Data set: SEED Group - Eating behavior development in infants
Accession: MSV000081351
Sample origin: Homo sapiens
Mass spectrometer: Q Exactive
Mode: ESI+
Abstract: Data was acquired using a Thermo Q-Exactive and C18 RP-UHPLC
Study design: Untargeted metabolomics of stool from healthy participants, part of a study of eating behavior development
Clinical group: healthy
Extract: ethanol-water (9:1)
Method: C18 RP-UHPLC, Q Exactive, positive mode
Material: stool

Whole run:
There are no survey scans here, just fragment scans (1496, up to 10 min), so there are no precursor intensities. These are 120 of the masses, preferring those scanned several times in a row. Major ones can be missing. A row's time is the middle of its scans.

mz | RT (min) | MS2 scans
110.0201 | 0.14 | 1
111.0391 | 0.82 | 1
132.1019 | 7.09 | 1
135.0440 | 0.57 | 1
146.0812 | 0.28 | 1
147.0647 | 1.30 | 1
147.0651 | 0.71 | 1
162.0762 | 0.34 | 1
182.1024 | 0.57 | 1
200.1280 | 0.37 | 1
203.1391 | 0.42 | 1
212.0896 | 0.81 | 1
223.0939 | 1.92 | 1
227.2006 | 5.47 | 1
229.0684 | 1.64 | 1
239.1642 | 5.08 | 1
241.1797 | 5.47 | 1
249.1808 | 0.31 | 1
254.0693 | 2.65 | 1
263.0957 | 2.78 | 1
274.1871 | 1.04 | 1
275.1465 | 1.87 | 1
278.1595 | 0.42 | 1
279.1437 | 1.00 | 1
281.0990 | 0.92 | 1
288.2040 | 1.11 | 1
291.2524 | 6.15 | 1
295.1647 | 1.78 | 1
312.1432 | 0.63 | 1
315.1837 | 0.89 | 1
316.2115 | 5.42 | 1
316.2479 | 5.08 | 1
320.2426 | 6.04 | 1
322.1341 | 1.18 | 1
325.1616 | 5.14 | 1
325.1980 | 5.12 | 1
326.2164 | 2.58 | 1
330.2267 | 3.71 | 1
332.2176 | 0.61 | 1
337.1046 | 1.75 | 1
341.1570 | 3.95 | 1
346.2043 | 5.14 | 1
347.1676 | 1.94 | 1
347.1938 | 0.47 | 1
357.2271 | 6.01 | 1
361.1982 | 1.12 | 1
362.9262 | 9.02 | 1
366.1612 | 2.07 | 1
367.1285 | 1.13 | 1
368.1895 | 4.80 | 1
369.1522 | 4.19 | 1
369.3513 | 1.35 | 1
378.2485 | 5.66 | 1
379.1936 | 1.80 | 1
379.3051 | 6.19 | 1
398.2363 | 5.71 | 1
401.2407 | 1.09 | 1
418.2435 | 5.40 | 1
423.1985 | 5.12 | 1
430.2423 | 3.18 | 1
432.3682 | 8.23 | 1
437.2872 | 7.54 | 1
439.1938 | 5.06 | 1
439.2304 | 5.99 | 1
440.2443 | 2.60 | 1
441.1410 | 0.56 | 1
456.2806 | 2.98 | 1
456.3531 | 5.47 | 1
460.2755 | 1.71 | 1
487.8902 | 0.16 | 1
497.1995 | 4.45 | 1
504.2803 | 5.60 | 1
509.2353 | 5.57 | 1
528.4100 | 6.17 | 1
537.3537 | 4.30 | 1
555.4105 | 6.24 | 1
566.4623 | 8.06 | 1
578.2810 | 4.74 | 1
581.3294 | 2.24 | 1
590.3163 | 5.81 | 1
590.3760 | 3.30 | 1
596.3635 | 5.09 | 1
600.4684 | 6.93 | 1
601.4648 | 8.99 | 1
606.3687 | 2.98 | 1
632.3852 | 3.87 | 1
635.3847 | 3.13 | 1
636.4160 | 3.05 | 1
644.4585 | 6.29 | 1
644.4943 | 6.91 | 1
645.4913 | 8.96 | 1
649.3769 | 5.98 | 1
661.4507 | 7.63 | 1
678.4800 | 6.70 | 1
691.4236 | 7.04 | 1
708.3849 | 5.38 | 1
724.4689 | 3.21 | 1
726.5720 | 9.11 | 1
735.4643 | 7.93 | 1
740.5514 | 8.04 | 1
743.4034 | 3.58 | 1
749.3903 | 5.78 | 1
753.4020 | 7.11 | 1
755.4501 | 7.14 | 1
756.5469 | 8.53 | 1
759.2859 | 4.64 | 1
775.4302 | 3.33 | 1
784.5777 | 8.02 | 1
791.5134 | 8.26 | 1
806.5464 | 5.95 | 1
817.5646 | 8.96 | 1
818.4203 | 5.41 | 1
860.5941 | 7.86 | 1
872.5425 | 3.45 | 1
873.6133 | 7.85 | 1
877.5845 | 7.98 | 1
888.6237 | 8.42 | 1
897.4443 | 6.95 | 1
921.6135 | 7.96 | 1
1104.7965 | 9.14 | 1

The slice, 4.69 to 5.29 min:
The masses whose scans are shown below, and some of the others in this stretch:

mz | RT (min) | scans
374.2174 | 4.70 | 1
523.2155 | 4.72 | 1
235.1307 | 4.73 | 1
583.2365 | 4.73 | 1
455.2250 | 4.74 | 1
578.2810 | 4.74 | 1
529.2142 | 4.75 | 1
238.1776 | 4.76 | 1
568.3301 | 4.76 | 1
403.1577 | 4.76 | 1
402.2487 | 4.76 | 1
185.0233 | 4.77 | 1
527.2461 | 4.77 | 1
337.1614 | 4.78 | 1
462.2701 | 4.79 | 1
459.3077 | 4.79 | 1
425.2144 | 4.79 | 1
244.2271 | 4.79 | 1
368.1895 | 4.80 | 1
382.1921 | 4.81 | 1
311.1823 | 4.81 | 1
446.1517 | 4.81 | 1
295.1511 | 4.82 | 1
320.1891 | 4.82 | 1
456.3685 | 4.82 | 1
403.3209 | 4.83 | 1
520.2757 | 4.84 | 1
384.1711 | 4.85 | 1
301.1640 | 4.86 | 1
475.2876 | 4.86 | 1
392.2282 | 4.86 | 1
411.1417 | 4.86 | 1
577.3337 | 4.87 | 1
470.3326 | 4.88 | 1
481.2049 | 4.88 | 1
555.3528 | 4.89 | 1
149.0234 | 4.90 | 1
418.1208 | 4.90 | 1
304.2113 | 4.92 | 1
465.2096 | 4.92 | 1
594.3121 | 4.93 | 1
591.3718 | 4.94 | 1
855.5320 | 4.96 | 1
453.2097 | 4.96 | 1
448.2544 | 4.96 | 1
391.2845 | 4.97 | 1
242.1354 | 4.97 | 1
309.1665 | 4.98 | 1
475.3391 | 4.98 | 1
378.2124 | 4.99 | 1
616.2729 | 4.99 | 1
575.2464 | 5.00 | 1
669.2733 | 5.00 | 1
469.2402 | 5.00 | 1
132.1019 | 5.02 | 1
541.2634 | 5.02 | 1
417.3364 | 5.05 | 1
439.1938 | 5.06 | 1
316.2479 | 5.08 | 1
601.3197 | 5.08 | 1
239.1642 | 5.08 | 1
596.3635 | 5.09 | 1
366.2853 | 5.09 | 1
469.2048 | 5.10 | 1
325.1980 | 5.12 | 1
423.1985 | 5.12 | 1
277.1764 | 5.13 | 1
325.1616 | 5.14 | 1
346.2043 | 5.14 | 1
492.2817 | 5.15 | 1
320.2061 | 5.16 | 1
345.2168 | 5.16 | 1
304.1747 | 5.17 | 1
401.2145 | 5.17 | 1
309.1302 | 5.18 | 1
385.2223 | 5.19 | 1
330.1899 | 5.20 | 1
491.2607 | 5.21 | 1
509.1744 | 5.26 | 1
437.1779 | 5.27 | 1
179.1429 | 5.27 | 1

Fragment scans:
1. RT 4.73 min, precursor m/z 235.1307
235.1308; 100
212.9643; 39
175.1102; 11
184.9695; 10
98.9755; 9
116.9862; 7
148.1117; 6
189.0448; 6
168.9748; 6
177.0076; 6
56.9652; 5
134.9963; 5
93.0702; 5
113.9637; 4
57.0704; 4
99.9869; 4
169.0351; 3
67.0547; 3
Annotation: Tentative composition C12H20NaO3+.

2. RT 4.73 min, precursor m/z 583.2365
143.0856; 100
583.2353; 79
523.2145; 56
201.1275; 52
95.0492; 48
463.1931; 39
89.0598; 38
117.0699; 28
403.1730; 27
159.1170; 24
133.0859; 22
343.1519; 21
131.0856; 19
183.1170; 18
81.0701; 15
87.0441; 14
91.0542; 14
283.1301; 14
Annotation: Tentative composition C26H40NaO13+. Estimated probability 0.74.
Peak formulas, by exact mass: 81.0701 = C6H9+; 87.0441 = C4H7O2+; 89.0598 = C4H9O2+; 91.0542 = C7H7+; 95.0492 = C6H7O+; 117.0699 = C9H9+; 131.0856 = C10H11+; 143.0856 = C11H11+; 159.1170 = C12H15+; 183.1170 = C14H15+; 201.1275 = C14H17O+; 283.1301 = C16H20NaO3+; 343.1519 = C18H24NaO5+; 403.1730 = C20H28NaO7+; 463.1931 = C22H32NaO9+; 523.2145 = C24H36NaO11+; 583.2353 = C26H40NaO13+ (precursor)

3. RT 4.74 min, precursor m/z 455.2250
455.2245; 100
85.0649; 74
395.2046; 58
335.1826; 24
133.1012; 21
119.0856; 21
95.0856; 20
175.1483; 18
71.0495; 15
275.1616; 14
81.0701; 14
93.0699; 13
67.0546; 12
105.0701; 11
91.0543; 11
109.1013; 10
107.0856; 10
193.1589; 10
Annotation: Ion C21H36NaO9+, likely [M+Na]+ of C21H36O9; structure open. Estimated probability 0.78.
Peak formulas, by exact mass: 67.0546 = C5H7+; 71.0495 = C4H7O+; 81.0701 = C6H9+; 85.0649 = C5H9O+; 91.0543 = C7H7+; 93.0699 = C7H9+; 95.0856 = C7H11+; 105.0701 = C8H9+; 107.0856 = C8H11+; 109.1013 = C8H13+; 119.0856 = C9H11+; 175.1483 = C13H19+; 193.1589 = C13H21O+; 275.1616 = C15H24NaO3+; 335.1826 = C17H28NaO5+; 395.2046 = C19H32NaO7+; 455.2245 = C21H36NaO9+ (precursor)

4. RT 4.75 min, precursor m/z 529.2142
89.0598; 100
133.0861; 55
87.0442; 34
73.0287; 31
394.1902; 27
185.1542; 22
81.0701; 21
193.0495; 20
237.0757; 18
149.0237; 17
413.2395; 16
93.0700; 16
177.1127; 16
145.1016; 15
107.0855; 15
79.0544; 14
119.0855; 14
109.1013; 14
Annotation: Formula candidates: C21H37O15+, score 0.74. Top candidate: [M+H]+ of C21H36O15. Under C21H37O15+: peaks explained: 413.2395 C18H37O10+, 237.0757 C12H13O5+, 193.0495 C10H9O4+, 185.1542 C11H21O2+, 177.1127 C8H17O4+, 149.0237 C8H5O3+, 145.1016 C11H13+, 119.0855 C9H11+, 109.1013 C8H13+, 107.0855 C8H11+, 93.0700 C7H9+, 89.0598 C4H9O2+, 87.0442 C4H7O2+, 81.0701 C6H9+, 79.0544 C6H7+, 73.0287 C3H5O2+. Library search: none.

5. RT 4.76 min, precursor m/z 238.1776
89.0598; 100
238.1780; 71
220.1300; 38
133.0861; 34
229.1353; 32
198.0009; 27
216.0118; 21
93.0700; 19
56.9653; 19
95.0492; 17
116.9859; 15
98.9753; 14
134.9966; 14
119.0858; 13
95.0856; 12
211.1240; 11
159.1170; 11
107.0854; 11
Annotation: Ion C12H25NNaO2+, likely [M+Na]+ of C12H25NO2; structure open. Another ion of the same compound would help confirm this. Estimated probability 0.83.
Peak formulas, by exact mass: 93.0700 = C7H9+; 95.0492 = C6H7O+; 95.0856 = C7H11+; 107.0854 = C8H11+; 119.0858 = C9H11+; 238.1780 = C12H25NNaO2+ (precursor)

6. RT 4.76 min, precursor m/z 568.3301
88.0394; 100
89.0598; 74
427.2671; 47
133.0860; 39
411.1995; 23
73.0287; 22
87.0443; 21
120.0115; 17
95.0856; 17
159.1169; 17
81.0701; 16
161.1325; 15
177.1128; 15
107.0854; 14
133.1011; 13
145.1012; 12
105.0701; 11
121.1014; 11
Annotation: Tentative composition C30H50NO7S+. Another ion of the same compound would help confirm this. Estimated probability 0.58.
Peak formulas, by exact mass: 73.0287 = C3H5O2+; 81.0701 = C6H9+; 87.0443 = C4H7O2+; 88.0394 = C3H6NO2+; 95.0856 = C7H11+; 105.0701 = C8H9+; 107.0854 = C8H11+; 120.0115 = C3H6NO2S+; 121.1014 = C9H13+; 145.1012 = C11H13+; 159.1169 = C12H15+; 161.1325 = C12H17+; 427.2671 = C27H39O2S+

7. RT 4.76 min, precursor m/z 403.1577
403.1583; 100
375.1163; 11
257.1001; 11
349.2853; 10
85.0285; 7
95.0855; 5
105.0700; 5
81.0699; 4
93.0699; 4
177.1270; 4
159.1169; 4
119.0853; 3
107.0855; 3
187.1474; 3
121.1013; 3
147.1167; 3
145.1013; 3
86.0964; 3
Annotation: Losses from the precursor: C6H10O4 to 257.1001. Small ions: 159.1169 C12H15+, 147.1167 C11H15+, 145.1013 C11H13+, 121.1013 C9H13+, 119.0853 C9H11+, 107.0855 C8H11+, 105.0700 C8H9+, 95.0855 C7H11+, 93.0699 C7H9+, 86.0964 C5H12N+, 85.0285 C4H5O2+, 81.0699 C6H9+. Commonly read as 86.0964 (leucine or isoleucine immonium), though other structures fit. Formula: undetermined. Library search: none.

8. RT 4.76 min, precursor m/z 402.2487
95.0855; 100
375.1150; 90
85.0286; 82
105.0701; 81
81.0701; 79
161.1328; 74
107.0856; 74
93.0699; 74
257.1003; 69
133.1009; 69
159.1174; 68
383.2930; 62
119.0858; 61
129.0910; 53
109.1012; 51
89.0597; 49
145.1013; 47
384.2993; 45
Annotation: Tentative composition C20H36NO7+. This scan alone may not settle the call. Estimated probability 0.71.
Peak formulas, by exact mass: 81.0701 = C6H9+; 85.0286 = C4H5O2+; 89.0597 = C4H9O2+; 93.0699 = C7H9+; 95.0855 = C7H11+; 105.0701 = C8H9+; 107.0856 = C8H11+; 109.1012 = C8H13+; 119.0858 = C9H11+; 129.0910 = C7H13O2+; 145.1013 = C11H13+; 159.1174 = C12H15+; 161.1328 = C12H17+

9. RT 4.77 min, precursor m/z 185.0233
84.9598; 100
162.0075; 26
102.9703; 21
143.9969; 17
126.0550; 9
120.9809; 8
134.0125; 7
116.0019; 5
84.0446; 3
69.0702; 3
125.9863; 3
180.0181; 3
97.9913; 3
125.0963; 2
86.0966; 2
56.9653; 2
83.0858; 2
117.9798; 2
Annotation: Reads as calcium adduct ion (CaC5H9N2O3+). Estimated probability 0.93.

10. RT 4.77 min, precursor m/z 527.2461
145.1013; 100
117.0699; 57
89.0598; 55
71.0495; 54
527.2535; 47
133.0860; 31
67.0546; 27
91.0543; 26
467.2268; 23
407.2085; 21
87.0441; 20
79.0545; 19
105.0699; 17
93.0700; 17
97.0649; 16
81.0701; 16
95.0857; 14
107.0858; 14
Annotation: Losses from the precursor: C2H4O2 to 467.2268. Small ions: 145.1013 C11H13+, 117.0699 C9H9+, 107.0858 C8H11+, 105.0699 C8H9+, 97.0649 C6H9O+, 95.0857 C7H11+, 93.0700 C7H9+, 91.0543 C7H7+, 89.0598 C4H9O2+, 87.0441 C4H7O2+, 81.0701 C6H9+, 79.0545 C6H7+, 71.0495 C4H7O+, 67.0546 C5H7+. Commonly read as 91.0543 (benzyl or tropylium), 89.0598 (polyethylene glycol unit), though other structures fit. Formula candidates: C24H40NaO11+, score 0.17. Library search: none.

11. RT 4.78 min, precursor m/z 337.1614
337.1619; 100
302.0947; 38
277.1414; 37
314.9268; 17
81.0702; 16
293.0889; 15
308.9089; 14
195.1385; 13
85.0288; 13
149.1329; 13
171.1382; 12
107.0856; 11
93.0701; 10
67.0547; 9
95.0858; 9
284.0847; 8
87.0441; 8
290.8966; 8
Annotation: Losses from the precursor: C2H4O2 to 277.1414. Small ions: 171.1382 C10H19O2+, 149.1329 C11H17+, 107.0856 C8H11+, 95.0858 C7H11+, 93.0701 C7H9+, 87.0441 C4H7O2+, 85.0288 C4H5O2+, 81.0702 C6H9+, 67.0547 C5H7+. Formula: undetermined. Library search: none.

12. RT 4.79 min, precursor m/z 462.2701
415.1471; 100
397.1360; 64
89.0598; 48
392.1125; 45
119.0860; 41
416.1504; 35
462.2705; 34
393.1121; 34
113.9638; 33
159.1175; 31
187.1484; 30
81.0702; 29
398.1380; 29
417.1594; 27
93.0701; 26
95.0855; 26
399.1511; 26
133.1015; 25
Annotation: Tentative composition C22H40NO9+. The call may need more than this one scan. Estimated probability 0.59.
Peak formulas, by exact mass: 81.0702 = C6H9+; 89.0598 = C4H9O2+; 93.0701 = C7H9+; 95.0855 = C7H11+; 119.0860 = C9H11+; 159.1175 = C12H15+; 187.1484 = C14H19+; 462.2705 = C22H40NO9+ (precursor)

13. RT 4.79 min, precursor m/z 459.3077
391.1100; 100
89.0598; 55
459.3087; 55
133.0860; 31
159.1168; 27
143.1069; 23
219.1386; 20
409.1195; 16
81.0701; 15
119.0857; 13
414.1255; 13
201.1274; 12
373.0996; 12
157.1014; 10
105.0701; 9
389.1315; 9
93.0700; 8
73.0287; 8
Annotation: Ion C26H44NaO5+, likely [M+Na]+ of C26H44O5; structure open. Estimated probability 0.87. Class: Steroids and steroid derivatives. Another ion of the same compound would help confirm this.
Peak formulas, by exact mass: 73.0287 = C3H5O2+; 81.0701 = C6H9+; 93.0700 = C7H9+; 105.0701 = C8H9+; 119.0857 = C9H11+; 143.1069 = C8H15O2+; 157.1014 = C12H13+; 159.1168 = C12H15+; 201.1274 = C14H17O+; 219.1386 = C14H19O2+; 459.3087 = C26H44NaO5+ (precursor)

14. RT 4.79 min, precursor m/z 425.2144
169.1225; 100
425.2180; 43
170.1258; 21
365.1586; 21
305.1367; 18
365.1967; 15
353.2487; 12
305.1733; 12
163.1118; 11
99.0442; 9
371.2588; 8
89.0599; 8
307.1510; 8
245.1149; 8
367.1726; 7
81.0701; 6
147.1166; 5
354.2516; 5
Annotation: Tentative composition C20H34NaO8+. Estimated probability 0.59.
Peak formulas, by exact mass: 81.0701 = C6H9+; 89.0599 = C4H9O2+; 99.0442 = C5H7O2+; 147.1166 = C11H15+; 163.1118 = C11H15O+; 169.1225 = C10H17O2+; 245.1149 = C13H18NaO3+; 305.1367 = C15H22NaO5+; 305.1733 = C16H26NaO4+; 307.1510 = C15H24NaO5+; 365.1586 = C17H26NaO7+; 365.1967 = C20H29O6+; 367.1726 = C17H28NaO7+; 425.2180 = C20H34NaO8+ (precursor)

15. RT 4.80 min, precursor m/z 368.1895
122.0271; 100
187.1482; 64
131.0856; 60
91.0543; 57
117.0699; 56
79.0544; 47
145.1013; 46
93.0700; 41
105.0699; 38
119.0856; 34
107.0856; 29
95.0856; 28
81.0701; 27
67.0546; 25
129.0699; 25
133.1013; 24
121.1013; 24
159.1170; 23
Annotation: Ion C19H30NO4S+, likely [M+H]+ of C19H29NO4S; structure open. Estimated probability 0.81.
Peak formulas, by exact mass: 67.0546 = C5H7+; 79.0544 = C6H7+; 81.0701 = C6H9+; 91.0543 = C7H7+; 93.0700 = C7H9+; 95.0856 = C7H11+; 105.0699 = C8H9+; 107.0856 = C8H11+; 117.0699 = C9H9+; 119.0856 = C9H11+; 121.1013 = C9H13+; 122.0271 = C3H8NO2S+; 129.0699 = C10H9+; 131.0856 = C10H11+; 145.1013 = C11H13+; 159.1170 = C12H15+; 187.1482 = C14H19+

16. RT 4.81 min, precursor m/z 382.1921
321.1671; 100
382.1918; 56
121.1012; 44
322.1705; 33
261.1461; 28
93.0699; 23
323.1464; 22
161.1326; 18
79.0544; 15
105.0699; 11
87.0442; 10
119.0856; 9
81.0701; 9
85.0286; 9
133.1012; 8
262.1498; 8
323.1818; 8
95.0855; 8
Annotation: Ion C18H30NaO7+, likely [M+Na]+ of C18H30O7; structure open. The selected precursor is its M+1 isotope peak. Estimated probability 0.84.

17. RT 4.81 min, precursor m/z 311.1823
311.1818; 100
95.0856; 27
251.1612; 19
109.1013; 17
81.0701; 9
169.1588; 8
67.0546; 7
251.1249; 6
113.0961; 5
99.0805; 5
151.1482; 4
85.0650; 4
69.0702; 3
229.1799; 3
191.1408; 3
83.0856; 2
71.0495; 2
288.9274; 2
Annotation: Ion C15H28NaO5+, likely [M+Na]+ of C15H28O5; structure open. This scan alone may not settle the call. Estimated probability 0.75.
Peak formulas, by exact mass: 67.0546 = C5H7+; 69.0702 = C5H9+; 71.0495 = C4H7O+; 81.0701 = C6H9+; 83.0856 = C6H11+; 85.0650 = C5H9O+; 95.0856 = C7H11+; 99.0805 = C6H11O+; 109.1013 = C8H13+; 113.0961 = C7H13O+; 151.1482 = C11H19+; 169.1588 = C11H21O+; 191.1408 = C11H20NaO+; 229.1799 = C13H25O3+; 251.1249 = C12H20NaO4+; 251.1612 = C13H24NaO3+; 311.1818 = C15H28NaO5+ (precursor)

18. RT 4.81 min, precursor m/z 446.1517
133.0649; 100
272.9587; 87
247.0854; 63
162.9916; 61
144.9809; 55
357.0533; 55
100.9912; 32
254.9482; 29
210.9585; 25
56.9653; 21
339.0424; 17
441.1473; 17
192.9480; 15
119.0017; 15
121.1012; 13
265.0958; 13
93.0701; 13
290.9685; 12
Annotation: Small ions: 121.1012 C9H13+, 93.0701 C7H9+. Formula: undetermined. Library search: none.

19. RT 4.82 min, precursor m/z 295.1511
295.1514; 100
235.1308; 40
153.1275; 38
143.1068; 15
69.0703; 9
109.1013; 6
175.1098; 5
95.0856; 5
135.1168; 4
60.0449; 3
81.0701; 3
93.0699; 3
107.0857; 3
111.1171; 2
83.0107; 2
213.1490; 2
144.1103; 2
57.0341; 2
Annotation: Ion C14H24NaO5+, likely [M+Na]+ of C14H24O5; structure open. Estimated probability 0.77.
Peak formulas, by exact mass: 57.0341 = C3H5O+; 69.0703 = C5H9+; 81.0701 = C6H9+; 83.0107 = C2H4NaO2+; 93.0699 = C7H9+; 95.0856 = C7H11+; 107.0857 = C8H11+; 109.1013 = C8H13+; 111.1171 = C8H15+; 135.1168 = C10H15+; 143.1068 = C8H15O2+; 153.1275 = C10H17O+; 175.1098 = C10H16NaO+; 213.1490 = C12H21O3+; 235.1308 = C12H20NaO3+; 295.1514 = C14H24NaO5+ (precursor)

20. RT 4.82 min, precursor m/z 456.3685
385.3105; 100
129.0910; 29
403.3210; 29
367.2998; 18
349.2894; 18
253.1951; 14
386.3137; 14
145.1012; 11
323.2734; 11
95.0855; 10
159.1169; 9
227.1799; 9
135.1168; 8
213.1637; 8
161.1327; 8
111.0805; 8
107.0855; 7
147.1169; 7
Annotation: Tentatively CC(O)C(O)CCC(C)C1CCC2C3C(O)CC4CC(O)CCC4(C)C3CC(O)C12C or a related isomer (C26H46O5, [M+NH4]+). Estimated probability 0.52. Class: Steroids and steroid derivatives.
Peak formulas, by exact mass: 95.0855 = C7H11+; 107.0855 = C8H11+; 111.0805 = C7H11O+; 129.0910 = C7H13O2+; 135.1168 = C10H15+; 145.1012 = C11H13+; 147.1169 = C11H15+; 159.1169 = C12H15+; 161.1327 = C12H17+; 213.1637 = C16H21+; 227.1799 = C17H23+; 323.2734 = C24H35+; 367.2998 = C26H39O+; 385.3105 = C26H41O2+; 403.3210 = C26H43O3+
Ranked candidates for C26H46O5 [M+NH4]+: CC(O)C(O)CCC(C)C1CCC2C3C(O)CC4CC(O)CCC4(C)C3CC(O)C12C (22%); CC(CCC(O)CCO)C1CCC2C3C(O)CC4CC(O)CCC4(C)C3CC(O)C12C (13%); other (65%)

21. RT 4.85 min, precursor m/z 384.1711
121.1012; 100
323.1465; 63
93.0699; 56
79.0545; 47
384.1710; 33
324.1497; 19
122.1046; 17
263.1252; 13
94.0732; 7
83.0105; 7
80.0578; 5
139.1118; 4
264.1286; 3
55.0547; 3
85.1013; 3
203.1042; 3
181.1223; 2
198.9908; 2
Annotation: Ion C17H28NaO8+, likely [M+Na]+ of C17H28O8; structure open. The selected precursor is its M+1 isotope peak. Estimated probability 0.83.

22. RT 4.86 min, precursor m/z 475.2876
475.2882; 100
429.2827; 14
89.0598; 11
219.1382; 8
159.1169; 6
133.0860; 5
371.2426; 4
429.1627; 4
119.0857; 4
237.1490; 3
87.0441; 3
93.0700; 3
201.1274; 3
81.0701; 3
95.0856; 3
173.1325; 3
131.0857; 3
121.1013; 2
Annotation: Tentative composition C28H43O4S+. This scan alone may not settle the call. Estimated probability 0.79.
Peak formulas, by exact mass: 81.0701 = C6H9+; 87.0441 = C4H7O2+; 93.0700 = C7H9+; 95.0856 = C7H11+; 119.0857 = C9H11+; 121.1013 = C9H13+; 131.0857 = C10H11+; 159.1169 = C12H15+; 173.1325 = C13H17+; 201.1274 = C14H17O+; 219.1382 = C14H19O2+; 237.1490 = C14H21O3+; 429.2827 = C27H41O2S+; 475.2882 = C28H43O4S+ (precursor)

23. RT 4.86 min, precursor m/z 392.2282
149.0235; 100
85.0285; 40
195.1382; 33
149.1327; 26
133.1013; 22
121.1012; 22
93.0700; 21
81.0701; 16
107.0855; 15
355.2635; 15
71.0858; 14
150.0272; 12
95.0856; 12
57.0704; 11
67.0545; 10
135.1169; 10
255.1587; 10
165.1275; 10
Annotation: Ion C18H34NO8+, likely [M+NH4]+ of C18H30O8; structure open. Estimated probability 0.76.
Peak formulas, by exact mass: 57.0704 = C4H9+; 67.0545 = C5H7+; 71.0858 = C5H11+; 81.0701 = C6H9+; 85.0285 = C4H5O2+; 93.0700 = C7H9+; 95.0856 = C7H11+; 107.0855 = C8H11+; 121.1012 = C9H13+; 135.1169 = C10H15+; 149.0235 = C8H5O3+; 149.1327 = C11H17+; 165.1275 = C11H17O+; 195.1382 = C12H19O2+; 255.1587 = C14H23O4+

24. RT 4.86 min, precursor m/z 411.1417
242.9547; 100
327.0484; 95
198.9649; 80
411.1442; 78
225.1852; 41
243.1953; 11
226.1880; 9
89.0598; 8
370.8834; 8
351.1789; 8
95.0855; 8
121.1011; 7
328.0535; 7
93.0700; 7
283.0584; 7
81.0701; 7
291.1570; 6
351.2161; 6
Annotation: Small ions: 121.1011 C9H13+, 95.0855 C7H11+, 93.0700 C7H9+, 89.0598 C4H9O2+, 81.0701 C6H9+. Formula: undetermined. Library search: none.

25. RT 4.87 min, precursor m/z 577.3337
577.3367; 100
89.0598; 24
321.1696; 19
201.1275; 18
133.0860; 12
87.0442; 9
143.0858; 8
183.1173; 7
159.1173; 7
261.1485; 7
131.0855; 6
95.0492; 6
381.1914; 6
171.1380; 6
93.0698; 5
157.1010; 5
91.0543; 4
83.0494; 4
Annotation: Tentative composition C30H50NaO9+. Estimated probability 0.51.
Peak formulas, by exact mass: 83.0494 = C5H7O+; 87.0442 = C4H7O2+; 89.0598 = C4H9O2+; 91.0543 = C7H7+; 93.0698 = C7H9+; 95.0492 = C6H7O+; 131.0855 = C10H11+; 143.0858 = C11H11+; 157.1010 = C12H13+; 159.1173 = C12H15+; 171.1380 = C10H19O2+; 183.1173 = C14H15+; 201.1275 = C14H17O+; 261.1485 = C16H21O3+; 321.1696 = C18H25O5+; 381.1914 = C20H29O7+; 577.3367 = C30H50NaO9+ (precursor)

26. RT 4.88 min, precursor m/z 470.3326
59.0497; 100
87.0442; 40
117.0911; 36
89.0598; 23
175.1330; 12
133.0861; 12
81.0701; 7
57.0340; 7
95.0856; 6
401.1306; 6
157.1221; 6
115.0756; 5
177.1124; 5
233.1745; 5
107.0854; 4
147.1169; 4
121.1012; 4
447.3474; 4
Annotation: Tentative composition C22H48NO9+. Estimated probability 0.72.
Peak formulas, by exact mass: 57.0340 = C3H5O+; 59.0497 = C3H7O+; 81.0701 = C6H9+; 87.0442 = C4H7O2+; 89.0598 = C4H9O2+; 95.0856 = C7H11+; 107.0854 = C8H11+; 115.0756 = C6H11O2+; 117.0911 = C6H13O2+; 121.1012 = C9H13+; 147.1169 = C11H15+; 157.1221 = C9H17O2+; 175.1330 = C9H19O3+; 177.1124 = C8H17O4+; 233.1745 = C12H25O4+

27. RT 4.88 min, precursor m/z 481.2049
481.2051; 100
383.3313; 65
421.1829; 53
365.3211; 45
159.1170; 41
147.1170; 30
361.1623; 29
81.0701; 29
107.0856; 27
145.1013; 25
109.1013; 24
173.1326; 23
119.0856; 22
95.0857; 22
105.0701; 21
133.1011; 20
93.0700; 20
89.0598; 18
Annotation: Ion C22H34NaO10+, likely [M+Na]+ of C22H34O10; structure open. Estimated probability 0.96.
Peak formulas, by exact mass: 81.0701 = C6H9+; 89.0598 = C4H9O2+; 93.0700 = C7H9+; 95.0857 = C7H11+; 105.0701 = C8H9+; 107.0856 = C8H11+; 109.1013 = C8H13+; 119.0856 = C9H11+; 145.1013 = C11H13+; 147.1170 = C11H15+; 159.1170 = C12H15+; 173.1326 = C13H17+; 361.1623 = C18H26NaO6+; 421.1829 = C20H30NaO8+; 481.2051 = C22H34NaO10+ (precursor)

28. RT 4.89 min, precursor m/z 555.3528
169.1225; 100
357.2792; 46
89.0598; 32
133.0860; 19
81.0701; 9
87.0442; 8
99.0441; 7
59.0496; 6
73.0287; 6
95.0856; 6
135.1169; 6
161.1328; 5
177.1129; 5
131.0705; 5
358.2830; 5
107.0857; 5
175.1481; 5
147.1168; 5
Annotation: Tentative composition C30H51O9+. Estimated probability 0.56.
Peak formulas, by exact mass: 59.0496 = C3H7O+; 73.0287 = C3H5O2+; 81.0701 = C6H9+; 87.0442 = C4H7O2+; 89.0598 = C4H9O2+; 95.0856 = C7H11+; 99.0441 = C5H7O2+; 107.0857 = C8H11+; 131.0705 = C6H11O3+; 135.1169 = C10H15+; 147.1168 = C11H15+; 161.1328 = C12H17+; 169.1225 = C10H17O2+; 175.1481 = C13H19+; 177.1129 = C8H17O4+; 357.2792 = C24H37O2+
Ranked candidates for C30H50O9 [M+H]+: CC(CCC(=O)O)C1CCC2C3CCC4CC(OC5OC(CO)C(O)C(O)C5O)CCC4(C)C3CC(O)C12C (5%); deoxycholayl-24-galactoside, CC(CCC(=O)OC1OC(CO)C(O)C(O)C1O)C1CCC2C3CCC4CC(O)CCC4(C)C3CC(O)C12C (4%); chenodeoxycholic acid-3-O-glucoside, CC(CCC(=O)O)C1CCC2C3C(O)CC4CC(OC5OC(CO)C(O)C(O)C5O)CCC4(C)C3CCC12C (3%); other (88%)

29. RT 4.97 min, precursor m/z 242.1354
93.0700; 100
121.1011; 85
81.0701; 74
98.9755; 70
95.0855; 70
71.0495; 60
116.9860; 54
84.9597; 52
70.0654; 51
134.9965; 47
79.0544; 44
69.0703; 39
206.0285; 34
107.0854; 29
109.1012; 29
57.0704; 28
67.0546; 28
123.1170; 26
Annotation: Small ions: 71.0495 C4H7O+, 70.0654 C4H8N+, 69.0703 C5H9+, 57.0704 C4H9+. Commonly read as 70.0654 (proline immonium), though other structures fit. Formula: undetermined. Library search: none.

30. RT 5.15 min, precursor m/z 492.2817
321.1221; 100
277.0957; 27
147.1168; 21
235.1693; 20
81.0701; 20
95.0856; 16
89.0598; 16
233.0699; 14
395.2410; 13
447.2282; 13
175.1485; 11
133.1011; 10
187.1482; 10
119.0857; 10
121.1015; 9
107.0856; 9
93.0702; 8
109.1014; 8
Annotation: Tentative composition C23H42NO10+. This scan alone may not settle the call. Some main peaks are unassigned, so the spectrum may be mixed.

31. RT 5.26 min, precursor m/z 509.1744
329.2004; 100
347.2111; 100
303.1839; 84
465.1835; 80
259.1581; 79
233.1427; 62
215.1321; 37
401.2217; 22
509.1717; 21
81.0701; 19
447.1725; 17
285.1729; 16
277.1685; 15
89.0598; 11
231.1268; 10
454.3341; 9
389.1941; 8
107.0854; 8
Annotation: Losses from the precursor: CO2 to 465.1835. Small ions: 107.0854 C8H11+, 89.0598 C4H9O2+, 81.0701 C6H9+. Formula: undetermined. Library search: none.

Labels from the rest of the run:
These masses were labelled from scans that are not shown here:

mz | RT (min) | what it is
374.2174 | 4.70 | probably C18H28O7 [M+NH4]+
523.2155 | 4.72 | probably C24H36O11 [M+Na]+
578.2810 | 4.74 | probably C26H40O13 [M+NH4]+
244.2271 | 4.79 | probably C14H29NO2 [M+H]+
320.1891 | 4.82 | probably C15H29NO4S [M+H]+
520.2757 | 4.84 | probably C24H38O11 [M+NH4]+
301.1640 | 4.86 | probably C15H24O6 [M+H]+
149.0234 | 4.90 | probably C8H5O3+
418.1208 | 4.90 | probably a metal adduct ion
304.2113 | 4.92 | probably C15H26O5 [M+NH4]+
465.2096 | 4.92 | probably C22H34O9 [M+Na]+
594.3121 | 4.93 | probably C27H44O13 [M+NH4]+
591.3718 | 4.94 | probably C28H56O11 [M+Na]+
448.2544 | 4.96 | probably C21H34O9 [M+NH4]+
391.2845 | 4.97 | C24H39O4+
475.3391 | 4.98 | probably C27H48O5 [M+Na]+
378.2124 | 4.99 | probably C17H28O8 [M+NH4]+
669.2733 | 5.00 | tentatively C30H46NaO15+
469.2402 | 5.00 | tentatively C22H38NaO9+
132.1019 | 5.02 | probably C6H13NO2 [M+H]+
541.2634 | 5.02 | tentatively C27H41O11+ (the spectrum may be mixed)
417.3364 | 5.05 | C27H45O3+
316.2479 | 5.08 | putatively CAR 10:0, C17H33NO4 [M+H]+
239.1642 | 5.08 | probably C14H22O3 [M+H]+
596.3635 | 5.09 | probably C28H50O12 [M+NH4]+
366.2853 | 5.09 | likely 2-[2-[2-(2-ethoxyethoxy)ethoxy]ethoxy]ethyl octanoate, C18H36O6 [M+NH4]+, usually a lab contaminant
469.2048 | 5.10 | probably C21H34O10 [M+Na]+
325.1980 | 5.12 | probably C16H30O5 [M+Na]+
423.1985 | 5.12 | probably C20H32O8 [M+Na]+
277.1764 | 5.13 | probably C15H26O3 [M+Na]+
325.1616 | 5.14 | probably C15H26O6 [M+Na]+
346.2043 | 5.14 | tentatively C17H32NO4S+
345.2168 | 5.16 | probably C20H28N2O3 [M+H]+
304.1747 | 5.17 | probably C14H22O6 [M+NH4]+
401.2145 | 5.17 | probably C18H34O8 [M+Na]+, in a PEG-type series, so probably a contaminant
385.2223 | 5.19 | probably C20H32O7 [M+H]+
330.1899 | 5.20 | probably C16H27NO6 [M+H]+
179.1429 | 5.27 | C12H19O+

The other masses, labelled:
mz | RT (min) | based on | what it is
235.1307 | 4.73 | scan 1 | tentatively C12H20NaO3+
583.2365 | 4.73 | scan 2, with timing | probably [M+Na]+ of the molecule that gives 578.2810 (C26H40O13)
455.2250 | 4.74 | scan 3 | probably C21H36O9 [M+Na]+
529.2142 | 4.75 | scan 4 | no label
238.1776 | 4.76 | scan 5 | probably C12H25NO2 [M+Na]+
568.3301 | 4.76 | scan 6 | tentatively C30H50NO7S+
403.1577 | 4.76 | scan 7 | no label
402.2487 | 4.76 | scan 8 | tentatively C20H36NO7+
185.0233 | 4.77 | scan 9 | probably a calcium adduct ion
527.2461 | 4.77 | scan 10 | no label
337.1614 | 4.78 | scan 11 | no label
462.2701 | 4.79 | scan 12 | tentatively C22H40NO9+
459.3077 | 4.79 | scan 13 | probably C26H44O5 [M+Na]+
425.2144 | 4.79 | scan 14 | tentatively C20H34NaO8+
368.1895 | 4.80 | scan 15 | probably C19H29NO4S [M+H]+
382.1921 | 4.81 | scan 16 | perhaps an isotope peak of C18H30NaO7+
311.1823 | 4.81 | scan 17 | probably C15H28O5 [M+Na]+
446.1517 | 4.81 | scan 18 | no label
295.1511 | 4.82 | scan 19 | probably C14H24O5 [M+Na]+
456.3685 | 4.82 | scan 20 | tentatively CC(O)C(O)CCC(C)C1CCC2C3C(O)CC4CC(O)CCC4(C)C3CC(O)C12C or an isomer, C26H46O5 [M+NH4]+
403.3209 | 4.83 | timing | probably [M+H-2H2O]+ of the molecule that gives 456.3685 (C26H46O5)
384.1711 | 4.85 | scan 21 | perhaps an isotope peak of C17H28NaO8+
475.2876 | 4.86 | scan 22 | tentatively C28H43O4S+
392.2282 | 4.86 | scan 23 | probably C18H30O8 [M+NH4]+
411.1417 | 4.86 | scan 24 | no label
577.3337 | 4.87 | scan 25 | tentatively C30H50NaO9+
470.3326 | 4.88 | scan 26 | tentatively C22H48NO9+
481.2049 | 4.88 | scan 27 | probably C22H34O10 [M+Na]+
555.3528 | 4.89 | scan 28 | tentatively C30H51O9+
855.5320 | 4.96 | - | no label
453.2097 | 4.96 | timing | probably [M+Na]+ of the molecule that gives 448.2544 (C21H34O9)
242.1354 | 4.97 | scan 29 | no label
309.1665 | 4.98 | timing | probably [M+Na]+ of the molecule that gives 304.2113 (C15H26O5)
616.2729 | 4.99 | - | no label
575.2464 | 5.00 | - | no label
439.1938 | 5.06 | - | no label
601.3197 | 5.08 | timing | probably [M+Na]+ of the molecule that gives 596.3635 (C28H50O12)
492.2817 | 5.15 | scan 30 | tentatively C23H42NO10+ (the spectrum may be mixed)
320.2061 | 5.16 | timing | probably [M+NH4]+ of the molecule that gives 325.1616 (C15H26O6)
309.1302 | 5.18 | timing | probably [M+Na]+ of the molecule that gives 304.1747 (C14H22O6)
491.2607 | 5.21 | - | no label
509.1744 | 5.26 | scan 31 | no label
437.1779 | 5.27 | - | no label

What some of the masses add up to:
- At 4.74 min, 2 masses probably come from one molecule, C26H40O13: 578.2810 [M+NH4]+ and 583.2365 [M+Na]+.
- At 4.82 min, 2 masses probably come from one molecule, tentatively CC(O)C(O)CCC(C)C1CCC2C3C(O)CC4CC(O)CCC4(C)C3CC(O)C12C or an isomer (C26H46O5): 456.3685 [M+NH4]+ and 403.3209 [M+H-2H2O]+.
- At 4.92 min, 2 masses probably come from one molecule, C15H26O5: 304.2113 [M+NH4]+ and 309.1665 [M+Na]+.
- At 4.96 min, 2 masses probably come from one molecule, C21H34O9: 448.2544 [M+NH4]+ and 453.2097 [M+Na]+.
- At 5.09 min, 2 masses probably come from one molecule, C28H50O12: 596.3635 [M+NH4]+ and 601.3197 [M+Na]+.
- At 5.14 min, 2 masses probably come from one molecule, C15H26O6: 325.1616 [M+Na]+ and 320.2061 [M+NH4]+.
- At 5.17 min, 2 masses probably come from one molecule, C14H22O6: 304.1747 [M+NH4]+ and 309.1302 [M+Na]+.